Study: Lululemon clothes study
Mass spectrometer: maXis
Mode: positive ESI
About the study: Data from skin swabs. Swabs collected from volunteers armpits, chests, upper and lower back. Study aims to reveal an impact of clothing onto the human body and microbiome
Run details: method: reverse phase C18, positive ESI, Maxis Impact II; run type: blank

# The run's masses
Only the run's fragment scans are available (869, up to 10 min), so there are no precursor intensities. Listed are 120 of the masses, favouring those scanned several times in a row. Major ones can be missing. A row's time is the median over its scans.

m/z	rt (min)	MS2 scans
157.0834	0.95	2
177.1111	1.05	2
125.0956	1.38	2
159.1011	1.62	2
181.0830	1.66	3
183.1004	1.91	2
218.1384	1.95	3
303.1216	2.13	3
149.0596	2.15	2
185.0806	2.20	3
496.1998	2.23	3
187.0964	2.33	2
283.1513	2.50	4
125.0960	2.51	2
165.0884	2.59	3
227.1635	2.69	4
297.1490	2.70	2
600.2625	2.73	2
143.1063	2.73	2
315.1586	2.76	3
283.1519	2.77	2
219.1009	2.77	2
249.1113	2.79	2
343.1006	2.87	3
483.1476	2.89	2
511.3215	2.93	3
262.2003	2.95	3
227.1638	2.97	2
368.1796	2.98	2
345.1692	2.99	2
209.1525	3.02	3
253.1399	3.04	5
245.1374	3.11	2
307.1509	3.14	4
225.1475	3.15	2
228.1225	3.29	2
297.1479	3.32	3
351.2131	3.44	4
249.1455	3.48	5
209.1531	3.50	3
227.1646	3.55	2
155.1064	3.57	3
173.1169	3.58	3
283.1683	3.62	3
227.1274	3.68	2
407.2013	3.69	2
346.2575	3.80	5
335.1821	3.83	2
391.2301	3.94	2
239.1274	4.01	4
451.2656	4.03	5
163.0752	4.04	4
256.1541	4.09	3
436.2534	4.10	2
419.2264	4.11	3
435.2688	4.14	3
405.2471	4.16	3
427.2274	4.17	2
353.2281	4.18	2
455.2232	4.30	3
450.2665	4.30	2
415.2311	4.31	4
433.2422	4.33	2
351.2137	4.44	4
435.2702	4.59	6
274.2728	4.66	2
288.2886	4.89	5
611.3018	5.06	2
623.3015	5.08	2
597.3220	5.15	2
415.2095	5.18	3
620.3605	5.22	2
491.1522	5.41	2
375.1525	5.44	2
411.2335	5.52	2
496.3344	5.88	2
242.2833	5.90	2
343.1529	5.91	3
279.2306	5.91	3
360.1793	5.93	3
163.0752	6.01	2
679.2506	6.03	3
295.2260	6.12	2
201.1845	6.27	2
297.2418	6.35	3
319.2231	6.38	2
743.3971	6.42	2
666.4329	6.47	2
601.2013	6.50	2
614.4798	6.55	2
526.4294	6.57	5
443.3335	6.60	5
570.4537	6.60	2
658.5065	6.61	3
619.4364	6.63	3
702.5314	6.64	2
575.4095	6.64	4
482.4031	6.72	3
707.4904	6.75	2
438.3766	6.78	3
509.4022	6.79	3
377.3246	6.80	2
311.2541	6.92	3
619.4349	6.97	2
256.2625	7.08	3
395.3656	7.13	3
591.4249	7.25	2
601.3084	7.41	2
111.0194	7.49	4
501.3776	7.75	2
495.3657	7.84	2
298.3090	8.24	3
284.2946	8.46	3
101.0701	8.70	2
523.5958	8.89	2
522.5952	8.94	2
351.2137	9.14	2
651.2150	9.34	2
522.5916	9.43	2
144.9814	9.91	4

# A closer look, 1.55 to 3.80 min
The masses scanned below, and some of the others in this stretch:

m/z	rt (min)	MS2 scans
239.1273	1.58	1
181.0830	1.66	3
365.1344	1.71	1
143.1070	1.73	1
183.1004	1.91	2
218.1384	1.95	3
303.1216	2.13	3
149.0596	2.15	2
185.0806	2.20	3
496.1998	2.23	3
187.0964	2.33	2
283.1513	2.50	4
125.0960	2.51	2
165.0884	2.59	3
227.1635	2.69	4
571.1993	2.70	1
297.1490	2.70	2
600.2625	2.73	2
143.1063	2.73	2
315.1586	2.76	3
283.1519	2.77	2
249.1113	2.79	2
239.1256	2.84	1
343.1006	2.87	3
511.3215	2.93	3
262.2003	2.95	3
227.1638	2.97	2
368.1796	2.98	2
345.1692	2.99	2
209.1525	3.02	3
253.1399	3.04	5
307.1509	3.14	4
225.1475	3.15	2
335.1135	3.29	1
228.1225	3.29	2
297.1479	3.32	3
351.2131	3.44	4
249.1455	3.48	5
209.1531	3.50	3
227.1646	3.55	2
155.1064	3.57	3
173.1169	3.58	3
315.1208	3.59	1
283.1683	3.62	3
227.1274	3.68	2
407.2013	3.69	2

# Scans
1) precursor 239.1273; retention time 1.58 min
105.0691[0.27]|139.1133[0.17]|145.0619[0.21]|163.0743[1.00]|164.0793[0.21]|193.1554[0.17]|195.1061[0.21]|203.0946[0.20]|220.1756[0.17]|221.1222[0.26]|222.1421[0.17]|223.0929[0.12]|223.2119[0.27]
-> Best ion formula, uncertain: C13H19O4+. Much of the strong signal is not assigned to this ion.

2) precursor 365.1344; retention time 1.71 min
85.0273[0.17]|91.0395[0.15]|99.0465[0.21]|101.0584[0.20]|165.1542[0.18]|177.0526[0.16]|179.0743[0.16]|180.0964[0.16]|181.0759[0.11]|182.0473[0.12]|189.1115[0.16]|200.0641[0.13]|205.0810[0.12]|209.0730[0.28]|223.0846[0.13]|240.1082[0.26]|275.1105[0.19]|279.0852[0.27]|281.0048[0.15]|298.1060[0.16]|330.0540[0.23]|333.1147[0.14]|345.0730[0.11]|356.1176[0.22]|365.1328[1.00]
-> Best ion formula, uncertain: C20H22NaO5+. This ion alone may not settle the call. Much of the strong signal is not assigned to this ion.

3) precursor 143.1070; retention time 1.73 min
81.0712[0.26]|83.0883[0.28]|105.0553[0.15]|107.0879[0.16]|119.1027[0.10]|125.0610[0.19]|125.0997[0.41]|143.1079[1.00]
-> The ion is C8H15O2+. A better scan would help confirm this.

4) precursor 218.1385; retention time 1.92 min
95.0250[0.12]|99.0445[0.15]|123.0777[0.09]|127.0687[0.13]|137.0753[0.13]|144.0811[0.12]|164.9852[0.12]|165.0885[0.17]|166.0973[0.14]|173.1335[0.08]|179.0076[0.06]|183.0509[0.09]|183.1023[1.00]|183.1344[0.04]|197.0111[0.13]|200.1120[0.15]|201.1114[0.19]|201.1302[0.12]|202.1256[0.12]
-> The ion is C10H20NO4+. Estimated probability 0.90.
Assigned peaks:
  m/z 201.1114 C10H17O4+ loss of NH3
  m/z 183.1023 C10H15O3+ loss of H2O + NH3
  m/z 99.0445 C5H7O2+ loss of C5H13NO2

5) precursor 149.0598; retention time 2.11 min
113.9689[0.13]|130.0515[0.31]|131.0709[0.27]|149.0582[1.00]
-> Best ion formula, uncertain: C9H9O2+. Possibly formed in the source.

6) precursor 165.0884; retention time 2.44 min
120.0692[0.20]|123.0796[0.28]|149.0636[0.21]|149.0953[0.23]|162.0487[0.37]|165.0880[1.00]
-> Best ion formula, uncertain: C8H14NaO2+. A better scan would help confirm this.

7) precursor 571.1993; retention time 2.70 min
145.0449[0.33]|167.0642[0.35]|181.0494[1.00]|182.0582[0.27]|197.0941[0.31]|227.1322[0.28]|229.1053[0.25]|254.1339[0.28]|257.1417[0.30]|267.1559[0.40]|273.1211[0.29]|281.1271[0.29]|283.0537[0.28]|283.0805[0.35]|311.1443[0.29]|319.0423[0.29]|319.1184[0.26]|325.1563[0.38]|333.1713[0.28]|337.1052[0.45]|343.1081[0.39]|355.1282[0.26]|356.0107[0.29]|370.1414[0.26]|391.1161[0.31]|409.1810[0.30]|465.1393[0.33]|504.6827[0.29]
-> No annotation.

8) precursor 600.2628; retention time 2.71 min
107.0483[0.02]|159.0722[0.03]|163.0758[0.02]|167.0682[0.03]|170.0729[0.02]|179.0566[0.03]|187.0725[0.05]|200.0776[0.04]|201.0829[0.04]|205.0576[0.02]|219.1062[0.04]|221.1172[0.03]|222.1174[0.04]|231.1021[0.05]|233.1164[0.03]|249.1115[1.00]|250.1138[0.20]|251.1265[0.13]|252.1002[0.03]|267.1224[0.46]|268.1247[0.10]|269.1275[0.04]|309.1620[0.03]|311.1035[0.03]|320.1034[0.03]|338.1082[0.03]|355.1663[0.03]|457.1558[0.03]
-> Level 3: C28H38O13 | [M+NH4]+ | Lyoniresinol 9'-glucoside or isomer | COc1cc(C2c3c(cc(OC)c(O)c3OC)CC(CO)C2COC2OC(CO)C(O)C(O)C2O)cc(OC)c1O The spectrum does not separate it from COc1cc(C2c3cc(OC)c(OC4OC(CO)C(O)C(O)C4O)c(OC)c3CC(CO)C2CO)cc(OC)c1O. (Lignan glycosides).
Assigned peaks:
  m/z 267.1224 C14H19O5+
  m/z 251.1265 C14H19O4+
  m/z 249.1115 C14H17O4+
  m/z 233.1164 C14H17O3+
  m/z 231.1021 C14H15O3+
  m/z 221.1172 C13H17O3+

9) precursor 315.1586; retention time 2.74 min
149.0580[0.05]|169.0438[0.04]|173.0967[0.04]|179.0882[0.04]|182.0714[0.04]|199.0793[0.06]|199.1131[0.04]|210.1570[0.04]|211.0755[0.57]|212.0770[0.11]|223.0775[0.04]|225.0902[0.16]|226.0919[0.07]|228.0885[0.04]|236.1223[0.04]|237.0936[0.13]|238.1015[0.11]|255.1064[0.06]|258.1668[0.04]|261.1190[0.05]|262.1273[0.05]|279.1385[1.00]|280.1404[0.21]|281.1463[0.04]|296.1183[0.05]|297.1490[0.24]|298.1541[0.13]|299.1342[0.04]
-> The ion is C19H23O4+. Estimated probability 1.00.
Assigned peaks:
  m/z 297.1490 C19H21O3+ loss of H2O
  m/z 279.1385 C19H19O2+ loss of 2 H2O
  m/z 237.0936 C16H13O2+
  m/z 225.0902 C15H13O2+ loss of C4H10O2
  m/z 211.0755 C14H11O2+ loss of C5H12O2
  m/z 199.1131 C14H15O+ loss of C5H8O3
  m/z 173.0967 C12H13O+ loss of C7H10O3
  m/z 149.0580 C9H9O2+ loss of C10H14O2

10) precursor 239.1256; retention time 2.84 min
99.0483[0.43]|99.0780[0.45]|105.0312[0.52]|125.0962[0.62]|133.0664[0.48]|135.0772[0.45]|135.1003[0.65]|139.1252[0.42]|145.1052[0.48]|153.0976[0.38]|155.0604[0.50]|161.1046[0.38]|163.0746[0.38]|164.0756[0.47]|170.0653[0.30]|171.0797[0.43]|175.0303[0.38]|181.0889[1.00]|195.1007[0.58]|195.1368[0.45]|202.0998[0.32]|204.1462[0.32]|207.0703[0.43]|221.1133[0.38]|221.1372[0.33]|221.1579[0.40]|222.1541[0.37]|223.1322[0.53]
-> Losses from the precursor: CO2 to 195.1368. By mass alone: 135.1003 C6H15O3+.

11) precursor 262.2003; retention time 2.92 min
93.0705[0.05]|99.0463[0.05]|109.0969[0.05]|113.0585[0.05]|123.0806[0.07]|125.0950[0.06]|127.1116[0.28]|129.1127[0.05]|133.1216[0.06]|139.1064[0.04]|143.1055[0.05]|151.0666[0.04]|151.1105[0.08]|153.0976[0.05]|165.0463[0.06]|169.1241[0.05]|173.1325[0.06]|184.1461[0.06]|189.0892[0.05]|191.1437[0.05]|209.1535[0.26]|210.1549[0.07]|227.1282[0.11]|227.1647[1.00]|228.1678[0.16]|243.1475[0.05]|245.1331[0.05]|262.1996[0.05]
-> Likely formula C13H24O4 ([M+NH4]+, ion C13H28NO4+). Estimated probability 0.94.
Assigned peaks:
  m/z 262.1996 C13H28NO4+ precursor
  m/z 227.1647 C13H23O3+ loss of H2O + NH3
  m/z 209.1535 C13H21O2+ loss of 2 H2O + NH3
  m/z 191.1437 C13H19O+
  m/z 173.1325 C13H17+
  m/z 169.1241 C10H17O2+
  m/z 151.1105 C10H15O+
  m/z 143.1055 C8H15O2+ loss of C5H13NO2
  m/z 133.1216 C7H17O2+ loss of C6H11NO2
  m/z 127.1116 C8H15O+ loss of C5H13NO3
  m/z 125.0950 C8H13O+
  m/z 123.0806 C8H11O+
  m/z 113.0585 C6H9O2+
  m/z 93.0705 C7H9+

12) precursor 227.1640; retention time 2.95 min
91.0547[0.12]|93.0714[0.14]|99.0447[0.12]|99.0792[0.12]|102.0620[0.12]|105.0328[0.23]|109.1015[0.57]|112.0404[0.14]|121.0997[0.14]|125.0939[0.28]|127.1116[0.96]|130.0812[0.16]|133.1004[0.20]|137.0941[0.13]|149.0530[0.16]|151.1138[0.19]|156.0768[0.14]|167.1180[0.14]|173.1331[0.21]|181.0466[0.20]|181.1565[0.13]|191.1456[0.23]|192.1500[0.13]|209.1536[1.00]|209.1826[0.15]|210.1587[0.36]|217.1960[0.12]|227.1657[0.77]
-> Appears at about the same time as scan 11, and the two masses fit one molecule, C13H24O4, as [M+NH4]+ there and [M+H-H2O]+ here. The ion is then C13H23O3+.
Assigned peaks:
  m/z 227.1657 C13H23O3+ precursor
  m/z 209.1536 C13H21O2+ loss of H2O
  m/z 173.1331 C13H17+ loss of 3 H2O
  m/z 133.1004 C10H13+
  m/z 127.1116 C8H15O+ loss of C5H8O2
  m/z 121.0997 C9H13+ loss of C4H10O3
  m/z 109.1015 C8H13+ loss of C5H10O3
  m/z 105.0328 C7H5O+
  m/z 99.0792 C6H11O+ loss of C7H12O2
  m/z 99.0447 C5H7O2+ loss of C8H16O
  m/z 93.0714 C7H9+ loss of C6H14O3
  m/z 91.0547 C7H7+

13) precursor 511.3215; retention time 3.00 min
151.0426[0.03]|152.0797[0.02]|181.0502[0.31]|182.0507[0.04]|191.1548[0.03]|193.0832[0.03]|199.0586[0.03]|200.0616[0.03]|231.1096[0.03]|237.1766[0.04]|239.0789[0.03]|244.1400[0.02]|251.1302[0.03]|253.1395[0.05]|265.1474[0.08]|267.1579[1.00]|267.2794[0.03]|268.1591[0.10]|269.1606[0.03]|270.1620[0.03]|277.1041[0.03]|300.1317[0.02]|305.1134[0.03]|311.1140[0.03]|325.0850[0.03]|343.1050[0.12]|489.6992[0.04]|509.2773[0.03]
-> Comes out with scan 11, and the two masses fit one molecule, C13H24O4, as [M+NH4]+ there and [2M+Na]+ here. That would make the ion C26H48NaO8+.
Assigned peaks:
  m/z 253.1395 C12H22NaO4+
  m/z 181.0502 C9H9O4+

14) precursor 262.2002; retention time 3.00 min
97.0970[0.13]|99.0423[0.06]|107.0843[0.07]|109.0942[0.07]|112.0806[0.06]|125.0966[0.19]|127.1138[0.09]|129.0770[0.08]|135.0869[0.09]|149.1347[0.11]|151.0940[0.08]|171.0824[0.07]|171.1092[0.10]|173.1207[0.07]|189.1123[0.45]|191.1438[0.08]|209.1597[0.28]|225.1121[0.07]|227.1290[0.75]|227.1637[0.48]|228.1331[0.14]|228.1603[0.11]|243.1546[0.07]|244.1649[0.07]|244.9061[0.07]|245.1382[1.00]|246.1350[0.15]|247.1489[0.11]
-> The ion is C13H28NO4+. A better scan would help confirm this. Much of the strong signal is not assigned to this ion.

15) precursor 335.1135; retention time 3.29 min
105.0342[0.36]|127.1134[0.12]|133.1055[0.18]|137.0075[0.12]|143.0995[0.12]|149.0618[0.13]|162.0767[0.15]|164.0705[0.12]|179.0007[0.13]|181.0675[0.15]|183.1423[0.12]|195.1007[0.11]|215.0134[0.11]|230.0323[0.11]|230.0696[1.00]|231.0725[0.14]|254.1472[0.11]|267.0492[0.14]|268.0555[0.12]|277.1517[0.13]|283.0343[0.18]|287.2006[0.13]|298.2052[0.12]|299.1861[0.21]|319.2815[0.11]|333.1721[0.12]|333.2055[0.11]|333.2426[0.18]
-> Losses from the precursor: C5H8 to 267.0492. By mass alone: 127.1134 C8H15O+.

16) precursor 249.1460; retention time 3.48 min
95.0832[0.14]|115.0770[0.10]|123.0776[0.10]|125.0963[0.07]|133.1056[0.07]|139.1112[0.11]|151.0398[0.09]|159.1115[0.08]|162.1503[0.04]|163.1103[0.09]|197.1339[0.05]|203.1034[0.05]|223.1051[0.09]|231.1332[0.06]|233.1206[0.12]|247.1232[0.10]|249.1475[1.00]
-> The ion is C13H22NaO3+. This ion alone may not settle the call. Estimated probability 0.92.
Assigned peaks:
  m/z 249.1475 C13H22NaO3+ precursor
  m/z 231.1332 C13H20NaO2+ loss of H2O
  m/z 203.1034 C11H16NaO2+ loss of C2H6O
  m/z 125.0963 C8H13O+ loss of C5H9NaO2
  m/z 123.0776 C6H12NaO+ loss of C7H10O2
  m/z 115.0770 C6H11O2+ loss of C7H11NaO

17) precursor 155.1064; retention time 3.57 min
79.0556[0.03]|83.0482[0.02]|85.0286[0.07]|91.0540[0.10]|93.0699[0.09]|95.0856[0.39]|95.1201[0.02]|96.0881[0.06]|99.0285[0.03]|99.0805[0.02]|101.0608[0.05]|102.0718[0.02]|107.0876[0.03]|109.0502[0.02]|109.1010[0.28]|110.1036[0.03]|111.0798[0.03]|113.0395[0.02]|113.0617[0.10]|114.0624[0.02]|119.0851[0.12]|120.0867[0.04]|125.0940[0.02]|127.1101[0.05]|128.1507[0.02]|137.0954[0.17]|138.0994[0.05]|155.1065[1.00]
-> The ion is C9H15O2+. Estimated probability 1.00.
Assigned peaks:
  m/z 155.1065 C9H15O2+ precursor
  m/z 137.0954 C9H13O+ loss of H2O
  m/z 127.1101 C8H15O+ loss of CO
  m/z 119.0851 C9H11+ loss of 2 H2O
  m/z 113.0617 C6H9O2+ loss of C3H6
  m/z 111.0798 C7H11O+ loss of C2H4O
  m/z 109.1010 C8H13+ loss of CH2O2
  m/z 101.0608 C5H9O2+ loss of C4H6
  m/z 99.0805 C6H11O+ loss of C3H4O
  m/z 95.0856 C7H11+ loss of C2H4O2
  m/z 93.0699 C7H9+ loss of C2H6O2
  m/z 91.0540 C7H7+
  m/z 85.0286 C4H5O2+ loss of C5H10
  m/z 83.0482 C5H7O+ loss of C4H8O
  m/z 79.0556 C6H7+ loss of C3H8O2

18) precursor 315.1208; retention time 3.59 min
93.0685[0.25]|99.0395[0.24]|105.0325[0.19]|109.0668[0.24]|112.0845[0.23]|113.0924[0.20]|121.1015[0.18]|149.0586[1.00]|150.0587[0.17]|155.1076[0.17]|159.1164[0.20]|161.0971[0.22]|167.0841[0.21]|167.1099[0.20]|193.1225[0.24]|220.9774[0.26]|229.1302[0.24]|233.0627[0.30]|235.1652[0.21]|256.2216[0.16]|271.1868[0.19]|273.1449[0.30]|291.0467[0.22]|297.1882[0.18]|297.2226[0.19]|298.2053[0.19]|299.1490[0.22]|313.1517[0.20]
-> Best ion formula, uncertain: C18H19O5+. A better scan would help confirm this. Much of the strong signal is not assigned to this ion.

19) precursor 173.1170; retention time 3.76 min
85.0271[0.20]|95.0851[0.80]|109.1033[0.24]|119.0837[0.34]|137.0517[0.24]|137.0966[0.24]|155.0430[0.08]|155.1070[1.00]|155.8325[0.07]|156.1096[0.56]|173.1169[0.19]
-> Likely formula C9H16O3 ([M+H]+, ion C9H17O3+). Estimated probability 0.94.
Ranked candidates for C9H16O3 [M+H]+:
  4-oxononanoic acid, CCCCCC(=O)CCC(=O)O, p=0.20
  6-(2-hydroxybutyl)oxan-2-one, CCC(O)CC1CCCC(=O)O1, p=0.06
  something else, p=0.74
Assigned peaks:
  m/z 173.1169 C9H17O3+ precursor
  m/z 155.1070 C9H15O2+ loss of H2O
  m/z 137.0966 C9H13O+ loss of 2 H2O
  m/z 119.0837 C9H11+ loss of 3 H2O
  m/z 95.0851 C7H11+ loss of C2H6O3
  m/z 85.0271 C4H5O2+ loss of C5H12O

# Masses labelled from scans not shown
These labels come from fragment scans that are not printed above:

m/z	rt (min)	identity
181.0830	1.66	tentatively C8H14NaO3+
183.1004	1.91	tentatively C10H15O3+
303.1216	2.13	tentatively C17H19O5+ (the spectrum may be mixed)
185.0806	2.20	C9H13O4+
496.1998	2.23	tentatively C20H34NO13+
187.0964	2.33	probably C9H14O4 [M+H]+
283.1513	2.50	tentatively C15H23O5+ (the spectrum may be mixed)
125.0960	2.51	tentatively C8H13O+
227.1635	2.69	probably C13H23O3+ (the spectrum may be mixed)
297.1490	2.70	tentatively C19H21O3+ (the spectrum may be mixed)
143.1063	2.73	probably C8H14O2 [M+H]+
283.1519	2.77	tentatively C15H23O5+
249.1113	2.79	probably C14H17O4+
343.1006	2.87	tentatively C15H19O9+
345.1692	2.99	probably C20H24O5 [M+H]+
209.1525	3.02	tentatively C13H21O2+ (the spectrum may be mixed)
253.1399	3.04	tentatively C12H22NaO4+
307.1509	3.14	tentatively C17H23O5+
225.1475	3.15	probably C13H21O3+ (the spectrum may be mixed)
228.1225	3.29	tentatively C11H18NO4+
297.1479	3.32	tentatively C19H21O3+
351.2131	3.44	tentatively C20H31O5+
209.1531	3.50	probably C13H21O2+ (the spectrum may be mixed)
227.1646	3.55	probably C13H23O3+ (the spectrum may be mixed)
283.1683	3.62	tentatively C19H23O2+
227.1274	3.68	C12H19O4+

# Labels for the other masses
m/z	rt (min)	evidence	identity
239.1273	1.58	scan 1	tentatively C13H19O4+ (the spectrum may be mixed)
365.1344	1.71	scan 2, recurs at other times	tentatively C20H22NaO5+ (the spectrum may be mixed) (perhaps background, or a peak's tail)
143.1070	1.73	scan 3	probably C8H15O2+
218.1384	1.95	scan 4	C10H20NO4+
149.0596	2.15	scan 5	tentatively C9H9O2+
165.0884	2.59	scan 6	tentatively C8H14NaO2+
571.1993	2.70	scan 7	no label
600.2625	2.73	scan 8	tentatively Lyoniresinol 9'-glucoside or an isomer, C28H38O13 [M+NH4]+
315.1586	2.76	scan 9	C19H23O4+
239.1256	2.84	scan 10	no label
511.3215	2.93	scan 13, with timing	probably [2M+Na]+ of the molecule that gives 262.2003 (C13H24O4)
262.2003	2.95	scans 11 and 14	probably C13H24O4 [M+NH4]+
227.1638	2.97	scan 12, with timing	probably [M+H-H2O]+ of the molecule that gives 262.2003 (C13H24O4)
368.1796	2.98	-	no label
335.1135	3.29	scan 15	no label
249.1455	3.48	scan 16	probably C13H22NaO3+
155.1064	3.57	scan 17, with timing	probably [M+H-H2O]+ of the molecule that gives 173.1169 (C9H16O3)
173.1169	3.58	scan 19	probably C9H16O3 [M+H]+
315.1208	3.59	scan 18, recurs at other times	tentatively C18H19O5+ (the spectrum may be mixed) (perhaps background, or a peak's tail)
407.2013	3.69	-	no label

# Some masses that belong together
- At 2.95 min, 3 masses probably come from one molecule, C13H24O4: 262.2003 [M+NH4]+, 227.1638 [M+H-H2O]+ and 511.3215 [2M+Na]+.
- At 3.58 min, 2 masses probably come from one molecule, C9H16O3: 173.1169 [M+H]+ and 155.1064 [M+H-H2O]+.